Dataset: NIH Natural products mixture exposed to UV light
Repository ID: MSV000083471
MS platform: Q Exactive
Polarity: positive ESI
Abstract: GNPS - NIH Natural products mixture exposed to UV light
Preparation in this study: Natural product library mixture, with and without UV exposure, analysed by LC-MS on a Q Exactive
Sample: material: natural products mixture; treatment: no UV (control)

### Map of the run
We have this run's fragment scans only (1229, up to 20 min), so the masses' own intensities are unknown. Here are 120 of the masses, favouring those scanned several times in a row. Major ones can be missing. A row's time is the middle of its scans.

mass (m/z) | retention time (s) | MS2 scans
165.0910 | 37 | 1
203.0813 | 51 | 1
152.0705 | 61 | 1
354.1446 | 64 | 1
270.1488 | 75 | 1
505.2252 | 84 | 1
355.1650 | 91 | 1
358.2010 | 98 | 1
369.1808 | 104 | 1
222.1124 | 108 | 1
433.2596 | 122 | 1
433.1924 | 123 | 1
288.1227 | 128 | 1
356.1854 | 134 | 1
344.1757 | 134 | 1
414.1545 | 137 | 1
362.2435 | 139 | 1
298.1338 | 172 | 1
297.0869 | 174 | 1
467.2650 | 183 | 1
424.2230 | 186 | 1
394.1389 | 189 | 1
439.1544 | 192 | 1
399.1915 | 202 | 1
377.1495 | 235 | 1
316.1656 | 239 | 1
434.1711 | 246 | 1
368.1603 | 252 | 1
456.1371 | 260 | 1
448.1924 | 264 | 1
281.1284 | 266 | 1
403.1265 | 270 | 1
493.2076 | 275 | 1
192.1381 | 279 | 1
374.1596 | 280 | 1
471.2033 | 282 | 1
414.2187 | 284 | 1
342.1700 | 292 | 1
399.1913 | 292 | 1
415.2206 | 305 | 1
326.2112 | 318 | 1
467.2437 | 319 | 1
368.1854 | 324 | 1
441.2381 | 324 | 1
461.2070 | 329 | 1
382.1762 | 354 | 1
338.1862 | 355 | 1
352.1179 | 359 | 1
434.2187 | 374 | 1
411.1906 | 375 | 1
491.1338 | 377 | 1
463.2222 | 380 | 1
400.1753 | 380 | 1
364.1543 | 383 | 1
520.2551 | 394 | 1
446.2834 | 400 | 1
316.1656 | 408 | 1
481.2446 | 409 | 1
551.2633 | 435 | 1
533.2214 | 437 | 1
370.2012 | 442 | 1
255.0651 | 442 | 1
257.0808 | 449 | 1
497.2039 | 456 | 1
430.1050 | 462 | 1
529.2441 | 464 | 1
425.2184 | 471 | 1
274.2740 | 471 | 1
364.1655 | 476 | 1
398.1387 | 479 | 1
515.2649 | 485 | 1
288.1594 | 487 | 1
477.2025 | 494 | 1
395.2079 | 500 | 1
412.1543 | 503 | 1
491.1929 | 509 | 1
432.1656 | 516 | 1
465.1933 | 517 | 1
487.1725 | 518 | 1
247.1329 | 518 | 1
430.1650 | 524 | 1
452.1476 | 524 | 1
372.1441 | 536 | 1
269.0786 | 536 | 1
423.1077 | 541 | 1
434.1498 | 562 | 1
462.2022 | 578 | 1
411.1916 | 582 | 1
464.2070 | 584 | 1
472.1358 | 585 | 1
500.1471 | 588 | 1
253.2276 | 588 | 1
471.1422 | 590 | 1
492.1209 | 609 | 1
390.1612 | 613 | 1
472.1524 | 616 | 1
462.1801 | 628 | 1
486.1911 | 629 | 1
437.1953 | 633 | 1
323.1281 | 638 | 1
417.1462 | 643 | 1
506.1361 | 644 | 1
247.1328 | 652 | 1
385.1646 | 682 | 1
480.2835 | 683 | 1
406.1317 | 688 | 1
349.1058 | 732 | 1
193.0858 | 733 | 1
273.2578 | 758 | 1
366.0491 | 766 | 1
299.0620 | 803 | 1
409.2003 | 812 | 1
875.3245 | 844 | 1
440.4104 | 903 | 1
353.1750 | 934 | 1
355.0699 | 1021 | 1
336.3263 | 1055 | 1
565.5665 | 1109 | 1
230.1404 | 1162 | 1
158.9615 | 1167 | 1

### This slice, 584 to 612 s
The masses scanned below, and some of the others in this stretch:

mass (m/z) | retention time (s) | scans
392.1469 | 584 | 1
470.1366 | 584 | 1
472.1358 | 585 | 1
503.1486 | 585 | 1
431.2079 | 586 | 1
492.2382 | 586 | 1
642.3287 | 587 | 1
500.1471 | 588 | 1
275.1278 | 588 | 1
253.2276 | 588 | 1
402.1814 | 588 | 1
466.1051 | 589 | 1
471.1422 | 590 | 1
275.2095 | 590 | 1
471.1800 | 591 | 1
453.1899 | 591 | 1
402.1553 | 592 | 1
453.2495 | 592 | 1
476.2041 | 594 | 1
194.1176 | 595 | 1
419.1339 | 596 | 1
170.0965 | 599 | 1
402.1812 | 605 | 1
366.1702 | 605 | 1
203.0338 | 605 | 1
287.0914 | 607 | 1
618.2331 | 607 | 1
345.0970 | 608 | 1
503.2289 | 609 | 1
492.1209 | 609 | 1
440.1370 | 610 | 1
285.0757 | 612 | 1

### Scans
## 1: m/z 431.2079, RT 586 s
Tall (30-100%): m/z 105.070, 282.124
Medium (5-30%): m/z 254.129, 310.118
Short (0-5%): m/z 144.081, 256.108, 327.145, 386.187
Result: Assigned ions: 386.187 C24H24N3O2+, 282.124 C16H16N3O2+, 254.129 C15H16N3O+, 105.070 C8H9+. Level 3: C25H26N4O3 | [M+H]+ | Cc1ccc(CNC(=O)C(C)N2C(=O)N3CCc4c([nH]c5ccccc45)C3(C)C2=O)cc1 or isomer

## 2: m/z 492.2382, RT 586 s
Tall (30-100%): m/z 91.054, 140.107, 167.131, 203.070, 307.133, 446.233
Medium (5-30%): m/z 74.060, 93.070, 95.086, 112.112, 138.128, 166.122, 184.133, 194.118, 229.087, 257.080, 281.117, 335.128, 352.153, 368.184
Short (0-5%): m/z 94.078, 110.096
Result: Fragments: 446.233 C28H32NO4+, 203.070 C12H11O3+, 140.107 C8H14NO+. [M+H]+ of C29H33NO6; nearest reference Cc1cc(OC(C)C(=O)NCC2CCC(C(=O)O)CC2)c2c(C)c(Cc3ccccc3)c(=O)oc2c1, or a close isomer.

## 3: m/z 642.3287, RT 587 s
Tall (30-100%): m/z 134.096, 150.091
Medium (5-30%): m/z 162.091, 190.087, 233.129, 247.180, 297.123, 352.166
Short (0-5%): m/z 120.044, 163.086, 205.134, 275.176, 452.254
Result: Fragment formulas: 352.166 C20H22N3O3+, 297.123 C17H17N2O3+, 233.129 C13H17N2O2+, 162.091 C10H12NO+, 150.091 C9H12NO+, 134.096 C9H12N+. Ion C36H44N5O6+, likely [M+H]+ of C36H43N5O6; structure open.
Candidates for C36H43N5O6 [M+H]+, with the chance of each:
17% Cycloaspeptide A, CC(C)CC1N=C(O)C(Cc2ccccc2)N(C)C(=O)C(C)N=C(O)c2ccccc2N=C(O)C(Cc2ccc(O)cc2)N(C)C1=O
83% none of these

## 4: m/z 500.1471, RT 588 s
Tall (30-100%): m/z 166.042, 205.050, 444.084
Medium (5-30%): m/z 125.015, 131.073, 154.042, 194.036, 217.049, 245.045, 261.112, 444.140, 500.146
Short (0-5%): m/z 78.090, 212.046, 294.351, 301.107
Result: Fragment formulas: 444.084 C22H19ClNO7+, 245.045 C13H9O5+, 205.050 C11H9O4+, 166.042 C9H9ClN+. [M+H]+ of C26H26ClNO7; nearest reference Cc1cc(=O)oc2c3c(cc(OCC(=O)NC(Cc4ccc(Cl)cc4)C(=O)O)c12)OC(C)(C)CC3, or a close isomer.

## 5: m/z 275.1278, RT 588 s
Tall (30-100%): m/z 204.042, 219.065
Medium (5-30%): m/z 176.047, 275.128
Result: Ion C16H19O4+, likely [M+H]+ of C16H18O4; structure open.
Candidates for C16H18O4 [M+H]+, with the chance of each:
13% O-Methylcedrelopsin, COc1cc2ccc(=O)oc2c(CC=C(C)C)c1OC
87% none of these

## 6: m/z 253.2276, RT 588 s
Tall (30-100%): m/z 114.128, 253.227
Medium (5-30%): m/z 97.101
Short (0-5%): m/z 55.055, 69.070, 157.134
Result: Peaks explained: 157.134 C8H17N2O+, 114.128 C7H16N+, 97.101 C7H13+, 55.055 C4H7+. [M+H]+ of C15H28N2O; best candidate, uncertain: 1,3-bis(cyclohexylmethyl)urea, O=C(NCC1CCCCC1)NCC1CCCCC1.
Candidates for C15H28N2O [M+H]+, with the chance of each:
51% 1,3-bis(cyclohexylmethyl)urea, O=C(NCC1CCCCC1)NCC1CCCCC1
49% none of these

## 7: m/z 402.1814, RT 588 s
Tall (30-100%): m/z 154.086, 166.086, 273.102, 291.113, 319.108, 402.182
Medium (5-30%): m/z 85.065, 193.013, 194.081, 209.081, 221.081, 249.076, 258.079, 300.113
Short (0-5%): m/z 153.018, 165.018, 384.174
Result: Assigned ions: 319.108 C19H15N2O3+, 291.113 C18H15N2O2+, 273.102 C18H13N2O+, 194.081 C10H12NO3+, 166.086 C9H12NO2+, 154.086 C8H12NO2+. Ion C24H24N3O3+, likely [M+H]+ of C24H23N3O3; structure open.
Candidates for C24H23N3O3 [M+H]+, with the chance of each:
20% COc1cccc(-c2[nH]c(C(=O)NCC3CCCO3)cc3c4ccccc4nc2-3)c1
17% COc1ccccc1-c1[nH]c(C(=O)NCC2CCCO2)cc2c3ccccc3nc1-2
13% COc1ccc(-c2[nH]c(C(=O)NCC3CCCO3)cc3c4ccccc4nc2-3)cc1
50% none of these

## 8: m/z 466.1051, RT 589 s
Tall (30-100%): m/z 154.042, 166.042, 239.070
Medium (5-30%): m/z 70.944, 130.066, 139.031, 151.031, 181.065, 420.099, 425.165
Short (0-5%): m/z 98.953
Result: Precursor loses CH2O2 to 420.099. Peaks explained: 239.070 C15H11O3+, 166.042 C9H9ClN+. [M+H]+ of C25H20ClNO6, probably Cc1c(OCC(=O)NC(Cc2ccc(Cl)cc2)C(=O)O)ccc2c1oc(=O)c1ccccc12.
Candidates for C25H20ClNO6 [M+H]+, with the chance of each:
78% Cc1c(OCC(=O)NC(Cc2ccc(Cl)cc2)C(=O)O)ccc2c1oc(=O)c1ccccc12
22% none of these

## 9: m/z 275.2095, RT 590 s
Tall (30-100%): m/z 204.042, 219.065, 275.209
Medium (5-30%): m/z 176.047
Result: Appears at about the same time as scan 6, and together they fit one molecule, C15H28N2O, as [M+H]+ there and [M+Na]+ here. The ion is then C15H28N2NaO+.

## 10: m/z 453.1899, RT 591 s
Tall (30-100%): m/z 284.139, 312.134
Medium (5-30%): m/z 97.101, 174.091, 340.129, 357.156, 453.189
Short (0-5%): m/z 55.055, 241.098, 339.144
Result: [M+Na]+ of C25H26N4O3; a weak lead is Cc1ccc(CNC(=O)C(C)N2C(=O)N3CCc4c([nH]c5ccccc45)C3(C)C2=O)cc1 or something close to it. This ion alone may not settle the call.

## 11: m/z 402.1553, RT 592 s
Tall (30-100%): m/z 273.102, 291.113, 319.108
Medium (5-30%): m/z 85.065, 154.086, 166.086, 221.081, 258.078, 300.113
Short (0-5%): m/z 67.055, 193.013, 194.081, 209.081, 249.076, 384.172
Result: Fragment formulas: 166.086 C9H12NO2+, 154.086 C8H12NO2+, 85.065 C5H9O+. Ion formula C21H24NO7+; adduct and structure open.

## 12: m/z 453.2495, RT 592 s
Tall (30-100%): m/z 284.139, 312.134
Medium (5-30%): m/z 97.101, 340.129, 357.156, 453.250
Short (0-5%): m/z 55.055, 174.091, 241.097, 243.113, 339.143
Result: Assigned ions: 312.134 C17H18N3O3+, 284.139 C16H18N3O2+. [M+H]+ of C25H32N4O4; a weak lead is COc1ccc2[nH]c3c(c2c1)CCN1C(=O)N(C(C)C(=O)NC2CCCCC2C)C(=O)C31C or something close to it. Class: Carboxylic acids and derivatives.

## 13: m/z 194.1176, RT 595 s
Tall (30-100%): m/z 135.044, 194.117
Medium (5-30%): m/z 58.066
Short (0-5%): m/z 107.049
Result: Precursor loses C3H9N to 135.044. [M]+ of C11H16NO2; a weak lead is (4-carboxyphenyl)methyl-trimethylazanium, C[N+](C)(C)Cc1ccc(C(=O)O)cc1 or something close to it.
Candidates for C11H16NO2 [M]+, with the chance of each:
39% (4-carboxyphenyl)methyl-trimethylazanium, C[N+](C)(C)Cc1ccc(C(=O)O)cc1
6% (3-carboxyphenyl)methyl-trimethylazanium, C[N+](C)(C)Cc1cccc(C(=O)O)c1
55% none of these

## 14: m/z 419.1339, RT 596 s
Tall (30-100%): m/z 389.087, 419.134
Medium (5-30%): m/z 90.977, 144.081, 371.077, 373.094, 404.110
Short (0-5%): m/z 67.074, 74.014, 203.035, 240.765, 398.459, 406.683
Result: Fragments: 389.087 C19H17O9+, 371.077 C19H15O8+, 203.035 C11H7O4+. Ion C21H23O9+, likely [M+H]+ of C21H22O9; structure open.

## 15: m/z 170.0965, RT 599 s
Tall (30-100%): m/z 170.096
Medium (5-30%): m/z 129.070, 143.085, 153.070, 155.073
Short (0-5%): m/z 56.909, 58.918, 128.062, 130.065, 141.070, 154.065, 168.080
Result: Assigned ions: 154.065 C11H8N+, 153.070 C12H9+, 143.085 C11H11+, 141.070 C11H9+, 129.070 C10H9+. Ion formula C12H12N+; adduct and structure open.

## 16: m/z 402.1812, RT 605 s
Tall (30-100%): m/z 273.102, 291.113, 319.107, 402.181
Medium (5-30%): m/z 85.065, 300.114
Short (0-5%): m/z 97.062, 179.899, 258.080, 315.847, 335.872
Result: Assigned product ions: 319.107 C19H15N2O3+, 291.113 C18H15N2O2+, 273.102 C18H13N2O+, 85.065 C5H9O+. Ion C24H24N3O3+, likely [M+H]+ of C24H23N3O3; structure open.
Candidates for C24H23N3O3 [M+H]+, with the chance of each:
17% COc1ccccc1-c1nc(C(=O)NCC2CCCO2)cc2c1[nH]c1ccccc12
9% COc1cccc(-c2nc(C(=O)NCC3CCCO3)cc3c2[nH]c2ccccc23)c1
74% none of these

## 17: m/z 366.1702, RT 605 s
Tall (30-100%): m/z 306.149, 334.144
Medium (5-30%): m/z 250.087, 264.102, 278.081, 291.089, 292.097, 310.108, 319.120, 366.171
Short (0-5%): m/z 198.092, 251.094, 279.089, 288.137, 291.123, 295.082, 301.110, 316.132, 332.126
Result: Fragments: 334.144 C21H20NO3+, 306.149 C20H20NO2+. Ion formula C22H24NO4+; adduct and structure open.

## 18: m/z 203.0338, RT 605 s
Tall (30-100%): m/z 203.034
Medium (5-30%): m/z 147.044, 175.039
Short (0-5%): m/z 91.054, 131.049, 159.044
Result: Fragments: 175.039 C10H7O3+, 159.044 C10H7O2+, 147.044 C9H7O2+, 131.049 C9H7O+. Ion formula C11H7O4+; adduct and structure open.

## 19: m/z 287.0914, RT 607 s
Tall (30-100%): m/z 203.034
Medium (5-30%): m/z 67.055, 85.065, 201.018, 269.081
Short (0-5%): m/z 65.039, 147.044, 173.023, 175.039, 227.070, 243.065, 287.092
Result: Fragments: 203.034 C11H7O4+, 67.055 C5H7+. Ion formula C16H15O5+; adduct and structure open. Class: Coumarins and derivatives.

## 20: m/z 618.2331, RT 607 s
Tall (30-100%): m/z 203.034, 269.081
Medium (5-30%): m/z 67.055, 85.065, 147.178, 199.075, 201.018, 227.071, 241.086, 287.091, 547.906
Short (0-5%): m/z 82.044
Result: Formula candidates: C34H36NO10+, score 0.69. Assuming C34H36NO10+: assigned product ions: 287.091 C16H15O5+, 269.081 C16H13O4+, 203.034 C11H7O4+. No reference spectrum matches.

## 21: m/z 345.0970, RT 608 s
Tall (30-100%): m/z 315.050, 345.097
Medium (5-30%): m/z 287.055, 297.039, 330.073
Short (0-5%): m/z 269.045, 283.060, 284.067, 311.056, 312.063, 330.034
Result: Fragment formulas: 315.050 C16H11O7+, 297.039 C16H9O6+, 287.055 C15H11O6+. [M+H]+ of C18H16O7; a weak lead is Tenaxin I, COc1c(OC)c(O)c2c(=O)cc(-c3ccccc3O)oc2c1OC or something close to it. Class: Flavonoids.

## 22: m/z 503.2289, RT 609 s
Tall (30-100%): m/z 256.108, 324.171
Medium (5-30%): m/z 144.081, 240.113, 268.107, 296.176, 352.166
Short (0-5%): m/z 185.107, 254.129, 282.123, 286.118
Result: Fragments: 324.171 C19H22N3O2+, 296.176 C18H22N3O+, 268.107 C15H14N3O2+, 256.108 C14H14N3O2+, 240.113 C14H14N3O+, 144.081 C10H10N+. Level 3: C28H30N4O5 | [M+H]+ | CC(C)CC(C(=O)NC(C(=O)O)c1ccccc1)N1C(=O)N2CCc3c([nH]c4ccccc34)C2(C)C1=O or isomer

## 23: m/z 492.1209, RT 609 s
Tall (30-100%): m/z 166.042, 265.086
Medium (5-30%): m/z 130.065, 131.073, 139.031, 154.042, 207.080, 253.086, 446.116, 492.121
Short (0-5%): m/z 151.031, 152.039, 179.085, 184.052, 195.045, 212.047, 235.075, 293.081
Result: Assigned ions: 446.116 C26H21ClNO4+, 265.086 C17H13O3+, 166.042 C9H9ClN+, 154.042 C8H9ClN+. Level 3: C27H22ClNO6 | [M+H]+ | Cc1c(OCC(=O)NC(Cc2ccc(Cl)cc2)C(=O)O)ccc2c(-c3ccccc3)cc(=O)oc12 or isomer

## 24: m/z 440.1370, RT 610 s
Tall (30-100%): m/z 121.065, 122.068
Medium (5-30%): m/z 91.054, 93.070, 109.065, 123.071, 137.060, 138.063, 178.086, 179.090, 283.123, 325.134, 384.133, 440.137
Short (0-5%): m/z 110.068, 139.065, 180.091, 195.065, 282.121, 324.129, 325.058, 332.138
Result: Appears at about the same time as scan 16, and together they fit one molecule, C24H23N3O3, as [M+H]+ there and [M+K]+ here. [M+K]+ of C24H23N3O3; a weak lead is COc1ccc(-c2[nH]c(C(=O)NCC3CCCO3)cc3c4ccccc4nc2-3)cc1 or something close to it. This ion alone may not settle the call.

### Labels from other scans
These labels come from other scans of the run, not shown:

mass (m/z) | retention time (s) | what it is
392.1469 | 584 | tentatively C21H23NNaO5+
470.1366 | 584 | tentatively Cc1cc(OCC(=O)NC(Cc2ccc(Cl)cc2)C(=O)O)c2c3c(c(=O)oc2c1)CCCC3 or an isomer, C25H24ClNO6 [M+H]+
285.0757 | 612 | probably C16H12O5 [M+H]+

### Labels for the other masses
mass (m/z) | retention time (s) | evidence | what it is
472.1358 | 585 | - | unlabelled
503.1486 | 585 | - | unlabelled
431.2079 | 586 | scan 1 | tentatively Cc1ccc(CNC(=O)C(C)N2C(=O)N3CCc4c([nH]c5ccccc45)C3(C)C2=O)cc1 or an isomer, C25H26N4O3 [M+H]+
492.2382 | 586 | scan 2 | tentatively Cc1cc(OC(C)C(=O)NCC2CCC(C(=O)O)CC2)c2c(C)c(Cc3ccccc3)c(=O)oc2c1 or an isomer, C29H33NO6 [M+H]+
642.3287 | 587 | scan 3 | probably C36H43N5O6 [M+H]+
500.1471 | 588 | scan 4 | tentatively Cc1cc(=O)oc2c3c(cc(OCC(=O)NC(Cc4ccc(Cl)cc4)C(=O)O)c12)OC(C)(C)CC3 or an isomer, C26H26ClNO7 [M+H]+
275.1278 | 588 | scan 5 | probably C16H18O4 [M+H]+
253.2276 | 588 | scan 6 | tentatively 1,3-bis(cyclohexylmethyl)urea, C15H28N2O [M+H]+, usually a lab contaminant
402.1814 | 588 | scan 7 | probably C24H23N3O3 [M+H]+
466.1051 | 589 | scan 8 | likely Cc1c(OCC(=O)NC(Cc2ccc(Cl)cc2)C(=O)O)ccc2c1oc(=O)c1ccccc12, C25H20ClNO6 [M+H]+
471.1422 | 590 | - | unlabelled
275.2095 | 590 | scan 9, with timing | probably [M+Na]+ of the molecule that gives 253.2276 (tentatively 1,3-bis(cyclohexylmethyl)urea), usually a lab contaminant
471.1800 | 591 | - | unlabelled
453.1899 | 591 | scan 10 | tentatively Cc1ccc(CNC(=O)C(C)N2C(=O)N3CCc4c([nH]c5ccccc45)C3(C)C2=O)cc1 or an isomer, C25H26N4O3 [M+Na]+
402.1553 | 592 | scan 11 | probably C21H24NO7+
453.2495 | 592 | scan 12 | tentatively COc1ccc2[nH]c3c(c2c1)CCN1C(=O)N(C(C)C(=O)NC2CCCCC2C)C(=O)C31C or an isomer, C25H32N4O4 [M+H]+
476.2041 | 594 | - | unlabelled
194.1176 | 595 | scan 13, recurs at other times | tentatively (4-carboxyphenyl)methyl-trimethylazanium or an isomer, C11H16NO2 [M]+, usually a lab contaminant (perhaps background, or a peak's tail)
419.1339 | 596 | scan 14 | probably C21H22O9 [M+H]+
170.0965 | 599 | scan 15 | C12H12N+
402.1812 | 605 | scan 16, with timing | probably [M+H]+ of the molecule that gives 440.1370 (C24H23N3O3)
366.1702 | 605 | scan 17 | C22H24NO4+
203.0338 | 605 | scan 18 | C11H7O4+
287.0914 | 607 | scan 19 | C16H15O5+
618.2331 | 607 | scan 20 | unlabelled
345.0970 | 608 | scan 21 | tentatively Tenaxin I or an isomer, C18H16O7 [M+H]+
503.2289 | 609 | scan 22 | tentatively CC(C)CC(C(=O)NC(C(=O)O)c1ccccc1)N1C(=O)N2CCc3c([nH]c4ccccc34)C2(C)C1=O or an isomer, C28H30N4O5 [M+H]+
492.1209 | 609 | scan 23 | tentatively Cc1c(OCC(=O)NC(Cc2ccc(Cl)cc2)C(=O)O)ccc2c(-c3ccccc3)cc(=O)oc12 or an isomer, C27H22ClNO6 [M+H]+
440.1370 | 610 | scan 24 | tentatively COc1ccc(-c2[nH]c(C(=O)NCC3CCCO3)cc3c4ccccc4nc2-3)cc1 or an isomer, C24H23N3O3 [M+K]+

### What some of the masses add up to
- At 588 s, 2 masses probably come from one molecule, tentatively 1,3-bis(cyclohexylmethyl)urea (C15H28N2O), usually a lab contaminant: 253.2276 [M+H]+ and 275.2095 [M+Na]+.
- At 610 s, 2 masses probably come from one molecule, tentatively COc1ccc(-c2[nH]c(C(=O)NCC3CCCO3)cc3c4ccccc4nc2-3)cc1 or an isomer (C24H23N3O3): 440.1370 [M+K]+ and 402.1812 [M+H]+.